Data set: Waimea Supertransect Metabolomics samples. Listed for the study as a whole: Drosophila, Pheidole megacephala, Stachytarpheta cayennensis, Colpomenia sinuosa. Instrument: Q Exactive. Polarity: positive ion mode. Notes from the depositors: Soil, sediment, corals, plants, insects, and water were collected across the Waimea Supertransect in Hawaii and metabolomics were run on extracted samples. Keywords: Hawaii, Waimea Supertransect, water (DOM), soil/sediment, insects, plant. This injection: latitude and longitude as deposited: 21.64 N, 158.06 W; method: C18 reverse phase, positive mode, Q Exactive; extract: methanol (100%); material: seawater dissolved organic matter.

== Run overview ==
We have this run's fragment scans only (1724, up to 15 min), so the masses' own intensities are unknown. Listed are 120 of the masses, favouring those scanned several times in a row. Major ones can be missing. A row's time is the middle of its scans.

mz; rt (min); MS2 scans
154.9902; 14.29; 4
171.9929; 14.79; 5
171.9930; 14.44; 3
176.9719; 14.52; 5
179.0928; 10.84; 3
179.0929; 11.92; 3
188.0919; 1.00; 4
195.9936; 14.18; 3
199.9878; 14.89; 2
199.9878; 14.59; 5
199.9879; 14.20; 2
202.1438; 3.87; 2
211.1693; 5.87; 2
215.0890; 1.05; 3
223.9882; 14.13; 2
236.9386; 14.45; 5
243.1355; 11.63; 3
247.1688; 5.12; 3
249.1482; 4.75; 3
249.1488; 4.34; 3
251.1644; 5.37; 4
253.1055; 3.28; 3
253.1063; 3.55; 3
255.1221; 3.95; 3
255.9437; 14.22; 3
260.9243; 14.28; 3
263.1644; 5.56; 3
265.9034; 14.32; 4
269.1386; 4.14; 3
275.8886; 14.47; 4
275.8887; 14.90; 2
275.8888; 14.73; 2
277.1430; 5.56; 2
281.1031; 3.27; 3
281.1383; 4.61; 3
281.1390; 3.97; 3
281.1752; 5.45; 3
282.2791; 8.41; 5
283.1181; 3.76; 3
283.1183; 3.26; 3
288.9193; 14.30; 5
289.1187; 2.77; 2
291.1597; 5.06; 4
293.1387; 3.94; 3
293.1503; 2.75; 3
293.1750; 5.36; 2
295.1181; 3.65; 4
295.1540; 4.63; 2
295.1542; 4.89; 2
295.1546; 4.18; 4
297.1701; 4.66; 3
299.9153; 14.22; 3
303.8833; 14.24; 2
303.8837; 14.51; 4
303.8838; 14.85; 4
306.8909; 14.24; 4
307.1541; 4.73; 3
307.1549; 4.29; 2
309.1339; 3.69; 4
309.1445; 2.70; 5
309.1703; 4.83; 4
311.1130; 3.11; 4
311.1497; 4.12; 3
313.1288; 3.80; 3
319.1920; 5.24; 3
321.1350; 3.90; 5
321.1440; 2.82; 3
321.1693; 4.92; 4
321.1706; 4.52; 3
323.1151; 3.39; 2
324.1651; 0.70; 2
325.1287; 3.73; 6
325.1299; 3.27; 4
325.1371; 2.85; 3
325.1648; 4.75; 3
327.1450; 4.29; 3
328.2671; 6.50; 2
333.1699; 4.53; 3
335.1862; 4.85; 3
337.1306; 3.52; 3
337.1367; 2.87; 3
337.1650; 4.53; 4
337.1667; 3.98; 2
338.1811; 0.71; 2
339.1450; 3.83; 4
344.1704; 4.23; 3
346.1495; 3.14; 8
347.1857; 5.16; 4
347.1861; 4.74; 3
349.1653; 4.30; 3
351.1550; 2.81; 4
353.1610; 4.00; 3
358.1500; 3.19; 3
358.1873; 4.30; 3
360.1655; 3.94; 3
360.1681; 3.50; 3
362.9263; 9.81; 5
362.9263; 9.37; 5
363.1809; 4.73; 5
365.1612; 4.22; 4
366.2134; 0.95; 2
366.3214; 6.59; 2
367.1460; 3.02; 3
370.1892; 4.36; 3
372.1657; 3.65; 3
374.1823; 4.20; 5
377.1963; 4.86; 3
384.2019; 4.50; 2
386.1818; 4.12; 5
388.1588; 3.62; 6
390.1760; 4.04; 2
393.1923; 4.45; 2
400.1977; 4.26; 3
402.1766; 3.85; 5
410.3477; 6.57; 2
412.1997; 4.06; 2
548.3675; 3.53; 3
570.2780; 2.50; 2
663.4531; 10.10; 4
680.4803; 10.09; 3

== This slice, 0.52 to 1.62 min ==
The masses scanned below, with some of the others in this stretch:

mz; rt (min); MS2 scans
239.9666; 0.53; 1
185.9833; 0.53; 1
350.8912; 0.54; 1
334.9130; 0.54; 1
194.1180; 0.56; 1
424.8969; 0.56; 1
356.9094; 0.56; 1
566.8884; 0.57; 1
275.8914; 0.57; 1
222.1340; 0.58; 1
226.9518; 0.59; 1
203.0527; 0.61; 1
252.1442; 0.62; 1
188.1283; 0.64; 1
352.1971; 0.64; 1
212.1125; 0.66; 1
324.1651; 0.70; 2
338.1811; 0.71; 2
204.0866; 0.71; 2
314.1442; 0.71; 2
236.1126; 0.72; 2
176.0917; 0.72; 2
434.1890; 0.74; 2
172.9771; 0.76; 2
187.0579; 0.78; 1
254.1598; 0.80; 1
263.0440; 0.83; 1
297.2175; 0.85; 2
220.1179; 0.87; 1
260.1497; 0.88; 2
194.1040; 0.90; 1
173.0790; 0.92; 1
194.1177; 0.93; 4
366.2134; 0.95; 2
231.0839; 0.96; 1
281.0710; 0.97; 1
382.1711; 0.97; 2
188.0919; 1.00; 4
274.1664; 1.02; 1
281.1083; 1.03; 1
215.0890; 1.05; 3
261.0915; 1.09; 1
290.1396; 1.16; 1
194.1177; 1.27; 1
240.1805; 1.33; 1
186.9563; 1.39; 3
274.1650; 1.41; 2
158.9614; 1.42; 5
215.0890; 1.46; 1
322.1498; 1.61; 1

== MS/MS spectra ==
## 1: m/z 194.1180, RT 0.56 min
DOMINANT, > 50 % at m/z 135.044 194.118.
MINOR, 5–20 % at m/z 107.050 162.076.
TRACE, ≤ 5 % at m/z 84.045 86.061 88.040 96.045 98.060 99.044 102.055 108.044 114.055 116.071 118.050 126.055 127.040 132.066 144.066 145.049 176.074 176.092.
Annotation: Ion formula C11H16NO2+; adduct and structure open. Confidence 0.98.
Peaks:
  84.045: C4H6NO+ (C7H10O lost)
  96.045: C5H6NO+ (C6H10O lost)
  107.050: C7H7O+ (C4H9NO lost)
  114.055: C5H8NO2+ (C6H8 lost)
  126.055: C6H8NO2+ (C5H8 lost)
  135.044: C8H7O2+ (C3H9N lost)
  194.118: C11H16NO2+ (precursor)

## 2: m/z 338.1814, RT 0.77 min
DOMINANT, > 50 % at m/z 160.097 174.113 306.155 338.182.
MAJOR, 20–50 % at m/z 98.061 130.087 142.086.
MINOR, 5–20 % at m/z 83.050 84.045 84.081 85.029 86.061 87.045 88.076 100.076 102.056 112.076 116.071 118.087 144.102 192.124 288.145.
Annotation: Ion formula C14H28NO8+; adduct and structure open. Confidence 0.99.
Peaks:
  83.050: C5H7O+
  84.045: C4H6NO+
  84.081: C5H10N+
  85.029: C4H5O2+
  86.061: C4H8NO+
  87.045: C4H7O2+
  88.076: C4H10NO+
  98.061: C5H8NO+
  100.076: C5H10NO+
  102.056: C4H8NO2+
  112.076: C6H10NO+
  116.071: C5H10NO2+
  118.087: C5H12NO2+
  130.087: C6H12NO2+
  142.086: C7H12NO2+ (C7H16O6 lost)
  144.102: C7H14NO2+ (C7H14O6 lost)
  160.097: C7H14NO3+ (C7H14O5 lost)
  174.113: C8H16NO3+ (C6H12O5 lost)
  192.124: C8H18NO4+ (C6H10O4 lost)
  288.145: C13H22NO6+
  306.155: C13H24NO7+ (CH4O lost)
  338.182: C14H28NO8+ (precursor)

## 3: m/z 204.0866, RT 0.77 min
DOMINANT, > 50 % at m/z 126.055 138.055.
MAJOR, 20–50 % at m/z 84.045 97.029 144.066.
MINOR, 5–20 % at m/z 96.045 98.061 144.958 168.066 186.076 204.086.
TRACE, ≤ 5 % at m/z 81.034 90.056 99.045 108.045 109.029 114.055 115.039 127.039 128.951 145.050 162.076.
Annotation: Ion formula C8H14NO5+; adduct and structure open. Confidence 1.00. Class: Organooxygen compounds. May be an in-source fragment.
Peaks:
  84.045: C4H6NO+ (C4H8O4 lost)
  90.056: C3H8NO2+ (C5H6O3 lost)
  96.045: C5H6NO+ (C3H8O4 lost)
  97.029: C5H5O2+ (C3H9NO3 lost)
  98.061: C5H8NO+ (C3H6O4 lost)
  109.029: C6H5O2+
  114.055: C5H8NO2+ (C3H6O3 lost)
  115.039: C5H7O3+ (C3H7NO2 lost)
  126.055: C6H8NO2+ (C2H6O3 lost)
  127.039: C6H7O3+ (C2H7NO2 lost)
  138.055: C7H8NO2+
  144.066: C6H10NO3+ (C2H4O2 lost)
  168.066: C8H10NO3+ (2 H2O lost)
  186.076: C8H12NO4+ (H2O lost)
  204.086: C8H14NO5+ (precursor)

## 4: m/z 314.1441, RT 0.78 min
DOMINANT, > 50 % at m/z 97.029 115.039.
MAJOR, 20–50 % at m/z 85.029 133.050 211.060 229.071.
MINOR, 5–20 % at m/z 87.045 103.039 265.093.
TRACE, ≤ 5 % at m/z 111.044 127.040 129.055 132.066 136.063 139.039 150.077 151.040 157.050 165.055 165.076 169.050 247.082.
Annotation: Ion C11H24NO9+, likely [M+NH4]+ of C11H20O9; structure open. Confidence 0.96.
Peaks:
  85.029: C4H5O2+
  87.045: C4H7O2+
  97.029: C5H5O2+
  103.039: C4H7O3+
  115.039: C5H7O3+
  129.055: C6H9O3+
  133.050: C5H9O4+ (C6H15NO5 lost)
  139.039: C7H7O3+
  211.060: C10H11O5+
  229.071: C10H13O6+
  247.082: C10H15O7+
  265.093: C10H17O8+

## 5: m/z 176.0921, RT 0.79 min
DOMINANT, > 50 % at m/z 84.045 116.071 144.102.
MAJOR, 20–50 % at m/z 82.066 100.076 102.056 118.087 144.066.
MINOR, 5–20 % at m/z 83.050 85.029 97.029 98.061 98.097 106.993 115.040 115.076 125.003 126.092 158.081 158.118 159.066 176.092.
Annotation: Ion C7H14NO4+, likely [M+H]+ of C7H13NO4; structure open. Confidence 0.89. Class: Carboxylic acids and derivatives.
Peaks:
  82.066: C5H8N+ (C2H6O4 lost)
  83.050: C5H7O+ (C2H7NO3 lost)
  84.045: C4H6NO+ (C3H8O3 lost)
  85.029: C4H5O2+ (C3H9NO2 lost)
  97.029: C5H5O2+
  98.061: C5H8NO+ (C2H6O3 lost)
  98.097: C6H12N+ (CH2O4 lost)
  100.076: C5H10NO+ (C2H4O3 lost)
  102.056: C4H8NO2+ (C3H6O2 lost)
  115.040: C5H7O3+ (C2H7NO lost)
  115.076: C6H11O2+ (CH3NO2 lost)
  116.071: C5H10NO2+ (C2H4O2 lost)
  118.087: C5H12NO2+ (C2H2O2 lost)
  144.066: C6H10NO3+ (CH4O lost)
  158.081: C7H12NO3+ (H2O lost)
  159.066: C7H11O4+ (NH3 lost)
  176.092: C7H14NO4+ (precursor)

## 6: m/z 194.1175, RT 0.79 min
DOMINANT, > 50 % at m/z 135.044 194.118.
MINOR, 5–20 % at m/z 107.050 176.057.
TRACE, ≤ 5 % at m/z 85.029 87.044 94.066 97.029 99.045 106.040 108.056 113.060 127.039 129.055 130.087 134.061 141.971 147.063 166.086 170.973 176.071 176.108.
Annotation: Ion formula C11H16NO2+; adduct and structure open. Confidence 1.00.
Peaks:
  107.050: C7H7O+ (C4H9NO lost)
  135.044: C8H7O2+ (C3H9N lost)
  176.108: C11H14NO+ (H2O lost)
  194.118: C11H16NO2+ (precursor)

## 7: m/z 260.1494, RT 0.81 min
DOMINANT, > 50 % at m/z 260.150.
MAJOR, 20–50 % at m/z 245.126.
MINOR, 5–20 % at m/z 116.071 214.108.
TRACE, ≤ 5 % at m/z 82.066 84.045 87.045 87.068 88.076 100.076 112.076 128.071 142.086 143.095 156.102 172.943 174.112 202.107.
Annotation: Ion formula C12H22NO5+; adduct and structure open. Confidence 0.99.
Peaks:
  82.066: C5H8N+ (C7H14O5 lost)
  87.045: C4H7O2+ (C8H15NO3 lost)
  88.076: C4H10NO+ (C8H12O4 lost)
  112.076: C6H10NO+ (C6H12O4 lost)
  116.071: C5H10NO2+ (C7H12O3 lost)
  128.071: C6H10NO2+ (C6H12O3 lost)
  156.102: C8H14NO2+ (C4H8O3 lost)
  174.112: C8H16NO3+ (C4H6O2 lost)
  202.107: C9H16NO4+ (C3H6O lost)
  214.108: C10H16NO4+ (C2H6O lost)
  260.150: C12H22NO5+ (precursor)

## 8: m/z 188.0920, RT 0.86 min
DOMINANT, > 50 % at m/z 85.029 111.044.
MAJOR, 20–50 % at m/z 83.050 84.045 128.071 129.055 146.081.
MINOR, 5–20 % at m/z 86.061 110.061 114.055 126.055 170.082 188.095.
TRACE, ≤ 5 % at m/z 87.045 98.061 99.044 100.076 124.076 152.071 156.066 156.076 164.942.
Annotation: Ion formula C8H14NO4+; adduct and structure open. Confidence 1.00. Class: Organooxygen compounds. May be an in-source fragment.
Peaks:
  83.050: C5H7O+ (C3H7NO3 lost)
  84.045: C4H6NO+ (C4H8O3 lost)
  85.029: C4H5O2+ (C4H9NO2 lost)
  86.061: C4H8NO+ (C4H6O3 lost)
  110.061: C6H8NO+ (C2H6O3 lost)
  111.044: C6H7O2+ (C2H7NO2 lost)
  114.055: C5H8NO2+ (C3H6O2 lost)
  126.055: C6H8NO2+ (C2H6O2 lost)
  128.071: C6H10NO2+ (C2H4O2 lost)
  129.055: C6H9O3+ (C2H5NO lost)
  146.081: C6H12NO3+ (C2H2O lost)
  170.082: C8H12NO3+ (H2O lost)

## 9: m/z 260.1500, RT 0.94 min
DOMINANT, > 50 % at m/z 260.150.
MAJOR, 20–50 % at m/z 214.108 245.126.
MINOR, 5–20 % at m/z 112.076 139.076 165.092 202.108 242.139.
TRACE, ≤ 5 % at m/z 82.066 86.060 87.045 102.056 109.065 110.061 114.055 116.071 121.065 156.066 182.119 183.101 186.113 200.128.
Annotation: Best ion formula, uncertain: C12H22NO5+. A better scan would help confirm this. Confidence 0.81.
Peaks:
  82.066: C5H8N+ (C7H14O5 lost)
  86.060: C4H8NO+ (C8H14O4 lost)
  87.045: C4H7O2+ (C8H15NO3 lost)
  102.056: C4H8NO2+ (C8H14O3 lost)
  109.065: C7H9O+ (C5H13NO4 lost)
  110.061: C6H8NO+ (C6H14O4 lost)
  112.076: C6H10NO+ (C6H12O4 lost)
  114.055: C5H8NO2+ (C7H14O3 lost)
  116.071: C5H10NO2+ (C7H12O3 lost)
  121.065: C8H9O+
  139.076: C8H11O2+ (C4H11NO3 lost)
  156.066: C7H10NO3+ (C5H12O2 lost)
  165.092: C10H13O2+
  182.119: C10H16NO2+ (C2H6O3 lost)
  183.101: C10H15O3+ (C2H7NO2 lost)
  186.113: C9H16NO3+ (C3H6O2 lost)
  200.128: C10H18NO3+ (C2H4O2 lost)
  202.108: C9H16NO4+ (C3H6O lost)
  214.108: C10H16NO4+ (C2H6O lost)
  242.139: C12H20NO4+ (H2O lost)
  260.150: C12H22NO5+ (precursor)

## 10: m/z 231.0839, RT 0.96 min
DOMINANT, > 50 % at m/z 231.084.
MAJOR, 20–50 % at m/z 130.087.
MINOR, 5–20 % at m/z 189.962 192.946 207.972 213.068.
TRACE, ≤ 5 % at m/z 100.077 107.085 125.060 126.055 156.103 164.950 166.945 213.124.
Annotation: Likely inorganic or metal-containing ion. A better scan would help confirm this. Confidence 0.78.

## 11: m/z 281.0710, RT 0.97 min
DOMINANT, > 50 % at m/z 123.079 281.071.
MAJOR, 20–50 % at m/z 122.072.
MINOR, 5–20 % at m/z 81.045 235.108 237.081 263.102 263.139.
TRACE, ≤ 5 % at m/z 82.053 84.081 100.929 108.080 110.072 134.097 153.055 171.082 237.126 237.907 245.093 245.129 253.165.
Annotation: Best ion formula, uncertain: C11H13N4O3S+. Confidence 0.90.
Peaks:
  81.045: C4H5N2+
  122.072: C6H8N3+ (C5H5NO3S lost)
  123.079: C6H9N3+•
  134.097: C9H12N+ (C2HN3O3S lost)
  237.081: C10H13N4OS+ (CO2 lost)
  281.071: C11H13N4O3S+ (precursor)

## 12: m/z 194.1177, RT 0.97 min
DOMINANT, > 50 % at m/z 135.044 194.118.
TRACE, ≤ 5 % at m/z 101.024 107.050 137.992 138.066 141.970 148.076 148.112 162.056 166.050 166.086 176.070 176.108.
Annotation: Ion formula C11H16NO2+; adduct and structure open. Confidence 1.00.
Peaks:
  107.050: C7H7O+ (C4H9NO lost)
  135.044: C8H7O2+ (C3H9N lost)
  176.108: C11H14NO+ (H2O lost)
  194.118: C11H16NO2+ (precursor)

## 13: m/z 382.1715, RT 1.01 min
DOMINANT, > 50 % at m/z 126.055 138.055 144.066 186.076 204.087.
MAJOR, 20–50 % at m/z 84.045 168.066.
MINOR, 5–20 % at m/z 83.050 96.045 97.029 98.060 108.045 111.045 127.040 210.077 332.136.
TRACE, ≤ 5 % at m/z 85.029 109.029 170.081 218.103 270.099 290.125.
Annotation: Ion C15H28NO10+, likely [M+H]+ of C15H27NO10; structure open. Confidence 0.99. Class: Organooxygen compounds.
Peaks:
  83.050: C5H7O+
  84.045: C4H6NO+
  96.045: C5H6NO+
  97.029: C5H5O2+
  98.060: C5H8NO+
  108.045: C6H6NO+
  111.045: C6H7O2+
  126.055: C6H8NO2+
  127.040: C6H7O3+
  138.055: C7H8NO2+
  144.066: C6H10NO3+
  168.066: C8H10NO3+
  186.076: C8H12NO4+ (C7H16O6 lost)
  204.087: C8H14NO5+ (C7H14O5 lost)
  210.077: C10H12NO4+
  218.103: C9H16NO5+ (C6H12O5 lost)
  290.125: C12H20NO7+ (C3H8O3 lost)
  332.136: C14H22NO8+

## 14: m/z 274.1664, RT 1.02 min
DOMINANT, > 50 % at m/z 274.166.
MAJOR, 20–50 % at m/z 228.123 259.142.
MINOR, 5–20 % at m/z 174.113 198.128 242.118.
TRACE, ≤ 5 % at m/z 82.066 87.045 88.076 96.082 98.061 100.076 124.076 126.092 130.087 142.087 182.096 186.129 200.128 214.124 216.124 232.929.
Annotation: By mass alone: 100.076 C5H10NO+, 88.076 C4H10NO+, 82.066 C5H8N+.

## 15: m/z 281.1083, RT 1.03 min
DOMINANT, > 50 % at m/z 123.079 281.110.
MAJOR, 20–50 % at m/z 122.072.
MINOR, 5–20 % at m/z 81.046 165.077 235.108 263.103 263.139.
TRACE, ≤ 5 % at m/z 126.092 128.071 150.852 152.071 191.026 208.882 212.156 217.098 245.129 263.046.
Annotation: By mass alone: 122.072 C6H8N3+, 81.046 C4H5N2+.

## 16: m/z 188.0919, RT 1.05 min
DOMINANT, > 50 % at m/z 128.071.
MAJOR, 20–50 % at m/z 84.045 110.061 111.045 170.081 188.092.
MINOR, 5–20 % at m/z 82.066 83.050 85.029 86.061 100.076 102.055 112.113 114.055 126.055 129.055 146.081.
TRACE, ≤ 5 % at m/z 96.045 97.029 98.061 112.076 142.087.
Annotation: Ion formula C8H14NO4+; adduct and structure open. Confidence 1.00. Class: Organooxygen compounds.
Peaks:
  82.066: C5H8N+ (C3H6O4 lost)
  83.050: C5H7O+ (C3H7NO3 lost)
  84.045: C4H6NO+ (C4H8O3 lost)
  85.029: C4H5O2+ (C4H9NO2 lost)
  86.061: C4H8NO+ (C4H6O3 lost)
  96.045: C5H6NO+ (C3H8O3 lost)
  100.076: C5H10NO+ (C3H4O3 lost)
  102.055: C4H8NO2+ (C4H6O2 lost)
  110.061: C6H8NO+ (C2H6O3 lost)
  111.045: C6H7O2+ (C2H7NO2 lost)
  112.076: C6H10NO+ (C2H4O3 lost)
  114.055: C5H8NO2+ (C3H6O2 lost)
  126.055: C6H8NO2+ (C2H6O2 lost)
  128.071: C6H10NO2+ (C2H4O2 lost)
  129.055: C6H9O3+ (C2H5NO lost)
  146.081: C6H12NO3+ (C2H2O lost)
  170.081: C8H12NO3+ (H2O lost)
  188.092: C8H14NO4+ (precursor)

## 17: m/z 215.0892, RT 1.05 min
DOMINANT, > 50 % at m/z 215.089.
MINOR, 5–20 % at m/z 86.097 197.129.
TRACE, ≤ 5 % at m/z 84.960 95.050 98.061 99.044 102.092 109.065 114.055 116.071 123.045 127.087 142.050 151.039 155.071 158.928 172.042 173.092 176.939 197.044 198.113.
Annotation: By mass alone: 173.092 C7H13N2O3+, 142.050 C6H8NO3+, 98.061 C5H8NO+.

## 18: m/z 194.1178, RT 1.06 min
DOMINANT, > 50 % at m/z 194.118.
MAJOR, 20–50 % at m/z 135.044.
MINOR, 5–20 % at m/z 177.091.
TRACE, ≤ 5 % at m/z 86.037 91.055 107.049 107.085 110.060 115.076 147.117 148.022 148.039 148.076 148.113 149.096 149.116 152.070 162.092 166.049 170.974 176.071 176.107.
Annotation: Ion formula C11H16NO2+; adduct and structure open. Confidence 1.00.
Peaks:
  107.049: C7H7O+ (C4H9NO lost)
  135.044: C8H7O2+ (C3H9N lost)
  149.096: C10H13O+ (CH3NO lost)
  176.107: C11H14NO+ (H2O lost)
  177.091: C11H13O2+ (NH3 lost)
  194.118: C11H16NO2+ (precursor)

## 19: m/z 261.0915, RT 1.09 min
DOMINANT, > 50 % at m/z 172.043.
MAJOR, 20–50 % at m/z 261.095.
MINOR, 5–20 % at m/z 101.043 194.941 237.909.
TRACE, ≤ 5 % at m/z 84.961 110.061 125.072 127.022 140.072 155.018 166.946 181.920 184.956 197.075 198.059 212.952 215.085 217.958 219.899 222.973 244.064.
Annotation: Ion C10H17N2O4S+, likely [M+H]+ of C10H16N2O4S; structure open. Confidence 0.89. Class: Carboxylic acids and derivatives.
Peaks:
  101.043: C5H9S+ (C5H8N2O4 lost)
  172.043: C7H10NO2S+ (C3H7NO2 lost)
  215.085: C9H15N2O2S+ (CH2O2 lost)
  244.064: C10H14NO4S+ (NH3 lost)

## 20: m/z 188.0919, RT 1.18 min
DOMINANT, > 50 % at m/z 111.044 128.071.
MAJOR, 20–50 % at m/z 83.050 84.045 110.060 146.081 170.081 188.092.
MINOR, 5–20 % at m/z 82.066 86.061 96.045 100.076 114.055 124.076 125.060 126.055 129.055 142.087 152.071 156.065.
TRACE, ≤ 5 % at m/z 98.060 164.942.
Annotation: Ion formula C8H14NO4+; adduct and structure open. Confidence 1.00.
Peaks:
  82.066: C5H8N+ (C3H6O4 lost)
  83.050: C5H7O+ (C3H7NO3 lost)
  84.045: C4H6NO+ (C4H8O3 lost)
  86.061: C4H8NO+ (C4H6O3 lost)
  96.045: C5H6NO+ (C3H8O3 lost)
  98.060: C5H8NO+ (C3H6O3 lost)
  100.076: C5H10NO+ (C3H4O3 lost)
  110.060: C6H8NO+ (C2H6O3 lost)
  111.044: C6H7O2+ (C2H7NO2 lost)
  114.055: C5H8NO2+ (C3H6O2 lost)
  124.076: C7H10NO+ (CH2O2 + H2O lost)
  125.060: C7H9O2+ (CH5NO2 lost)
  126.055: C6H8NO2+ (C2H6O2 lost)
  128.071: C6H10NO2+ (C2H4O2 lost)
  129.055: C6H9O3+ (C2H5NO lost)
  142.087: C7H12NO2+ (CH2O2 lost)
  146.081: C6H12NO3+ (C2H2O lost)
  152.071: C8H10NO2+ (2 H2O lost)
  156.065: C7H10NO3+ (CH4O lost)
  170.081: C8H12NO3+ (H2O lost)
  188.092: C8H14NO4+ (precursor)

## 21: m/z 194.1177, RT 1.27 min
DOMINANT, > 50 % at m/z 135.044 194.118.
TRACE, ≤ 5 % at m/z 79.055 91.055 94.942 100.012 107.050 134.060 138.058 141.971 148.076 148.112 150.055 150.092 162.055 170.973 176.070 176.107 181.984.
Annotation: Ion formula C11H16NO2+; adduct and structure open. Confidence 1.00.
Peaks:
  107.050: C7H7O+ (C4H9NO lost)
  135.044: C8H7O2+ (C3H9N lost)
  194.118: C11H16NO2+ (precursor)

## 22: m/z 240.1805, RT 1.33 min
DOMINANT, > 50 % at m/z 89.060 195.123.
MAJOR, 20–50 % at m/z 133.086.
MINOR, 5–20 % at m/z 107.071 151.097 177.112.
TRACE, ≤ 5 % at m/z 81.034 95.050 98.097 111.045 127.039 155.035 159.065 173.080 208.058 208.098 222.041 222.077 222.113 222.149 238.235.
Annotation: [M+NH4]+ of C10H22O5, probably 3,6,9,12-Tetraoxatetradecan-1-ol, CCOCCOCCOCCOCCO. Confidence 0.71. Class: Organooxygen compounds.
Peaks:
  89.060: C4H9O2+
  107.071: C4H11O3+ from *OCCOCCO
  151.097: C6H15O4+ from *OCCOCCOCCO
  177.112: C8H17O4+
  195.123: C8H19O5+ (C2H7N lost)
Possible structures for C10H22O5 [M+NH4]+ (probability):
  0.71 3,6,9,12-Tetraoxatetradecan-1-ol, CCOCCOCCOCCOCCO
  0.29 none of these

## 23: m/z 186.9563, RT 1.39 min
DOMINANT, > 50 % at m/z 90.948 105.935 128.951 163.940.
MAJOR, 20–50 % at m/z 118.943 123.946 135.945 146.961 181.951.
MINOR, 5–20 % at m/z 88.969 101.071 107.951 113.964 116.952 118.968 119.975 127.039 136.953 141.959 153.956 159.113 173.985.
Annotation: Likely inorganic or metal-containing ion. Confidence 0.80.

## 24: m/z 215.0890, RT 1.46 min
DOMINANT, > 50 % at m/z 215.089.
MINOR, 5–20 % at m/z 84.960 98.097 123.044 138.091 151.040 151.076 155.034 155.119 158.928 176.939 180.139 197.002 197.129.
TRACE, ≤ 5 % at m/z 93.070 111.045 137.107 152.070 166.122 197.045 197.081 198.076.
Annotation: Best ion formula, uncertain: C8H16NaO5+. The call may need more than this one scan.

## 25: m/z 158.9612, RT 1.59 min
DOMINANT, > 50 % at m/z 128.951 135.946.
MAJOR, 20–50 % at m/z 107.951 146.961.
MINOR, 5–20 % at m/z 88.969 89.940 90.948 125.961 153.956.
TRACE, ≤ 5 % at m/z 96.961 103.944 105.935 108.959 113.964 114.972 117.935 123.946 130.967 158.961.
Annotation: Likely inorganic or metal-containing ion. Confidence 0.80.

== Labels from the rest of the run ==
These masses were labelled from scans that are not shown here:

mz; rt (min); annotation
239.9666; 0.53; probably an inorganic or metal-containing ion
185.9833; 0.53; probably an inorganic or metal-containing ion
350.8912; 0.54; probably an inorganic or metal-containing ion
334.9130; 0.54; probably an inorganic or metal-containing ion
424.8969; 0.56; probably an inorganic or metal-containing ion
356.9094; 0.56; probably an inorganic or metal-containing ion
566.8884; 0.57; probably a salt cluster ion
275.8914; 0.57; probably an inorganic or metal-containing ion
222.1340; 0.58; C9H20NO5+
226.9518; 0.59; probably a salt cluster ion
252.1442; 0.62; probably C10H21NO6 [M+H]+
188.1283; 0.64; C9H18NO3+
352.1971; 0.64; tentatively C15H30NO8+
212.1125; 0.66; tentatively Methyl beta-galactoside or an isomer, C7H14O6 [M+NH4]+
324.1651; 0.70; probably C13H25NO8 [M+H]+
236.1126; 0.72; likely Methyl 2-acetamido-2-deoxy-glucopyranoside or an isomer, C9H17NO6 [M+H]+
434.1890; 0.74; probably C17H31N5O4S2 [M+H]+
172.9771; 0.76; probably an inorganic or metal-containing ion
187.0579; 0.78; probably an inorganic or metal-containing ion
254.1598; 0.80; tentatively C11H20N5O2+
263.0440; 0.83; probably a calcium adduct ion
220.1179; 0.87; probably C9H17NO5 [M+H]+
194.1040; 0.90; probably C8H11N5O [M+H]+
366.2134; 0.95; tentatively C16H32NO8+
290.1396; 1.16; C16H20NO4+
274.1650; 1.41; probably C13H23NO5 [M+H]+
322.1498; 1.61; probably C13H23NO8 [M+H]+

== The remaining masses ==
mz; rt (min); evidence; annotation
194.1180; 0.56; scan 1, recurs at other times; C11H16NO2+ (perhaps background, or a peak's tail)
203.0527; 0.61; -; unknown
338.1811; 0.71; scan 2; C14H28NO8+
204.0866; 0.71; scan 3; C8H14NO5+
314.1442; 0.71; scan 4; probably C11H20O9 [M+NH4]+
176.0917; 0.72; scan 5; probably C7H13NO4 [M+H]+
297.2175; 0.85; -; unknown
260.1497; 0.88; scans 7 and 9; C12H22NO5+
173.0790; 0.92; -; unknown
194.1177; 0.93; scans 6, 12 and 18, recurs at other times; C11H16NO2+ (perhaps background, or a peak's tail)
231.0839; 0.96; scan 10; probably an inorganic or metal-containing ion
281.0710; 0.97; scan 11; tentatively C11H13N4O3S+
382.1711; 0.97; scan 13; probably C15H27NO10 [M+H]+
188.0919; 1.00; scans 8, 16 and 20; C8H14NO4+
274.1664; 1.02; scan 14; unknown
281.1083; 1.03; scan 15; unknown
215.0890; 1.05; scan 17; unknown
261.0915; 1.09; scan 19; probably C10H16N2O4S [M+H]+
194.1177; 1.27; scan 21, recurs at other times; C11H16NO2+ (perhaps background, or a peak's tail)
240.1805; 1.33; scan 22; likely 3,6,9,12-Tetraoxatetradecan-1-ol, C10H22O5 [M+NH4]+, usually a lab contaminant
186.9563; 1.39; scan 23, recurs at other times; probably an inorganic or metal-containing ion (perhaps background, or a peak's tail)
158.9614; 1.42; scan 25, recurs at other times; probably an inorganic or metal-containing ion (perhaps background, or a peak's tail)
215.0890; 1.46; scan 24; tentatively C8H16NaO5+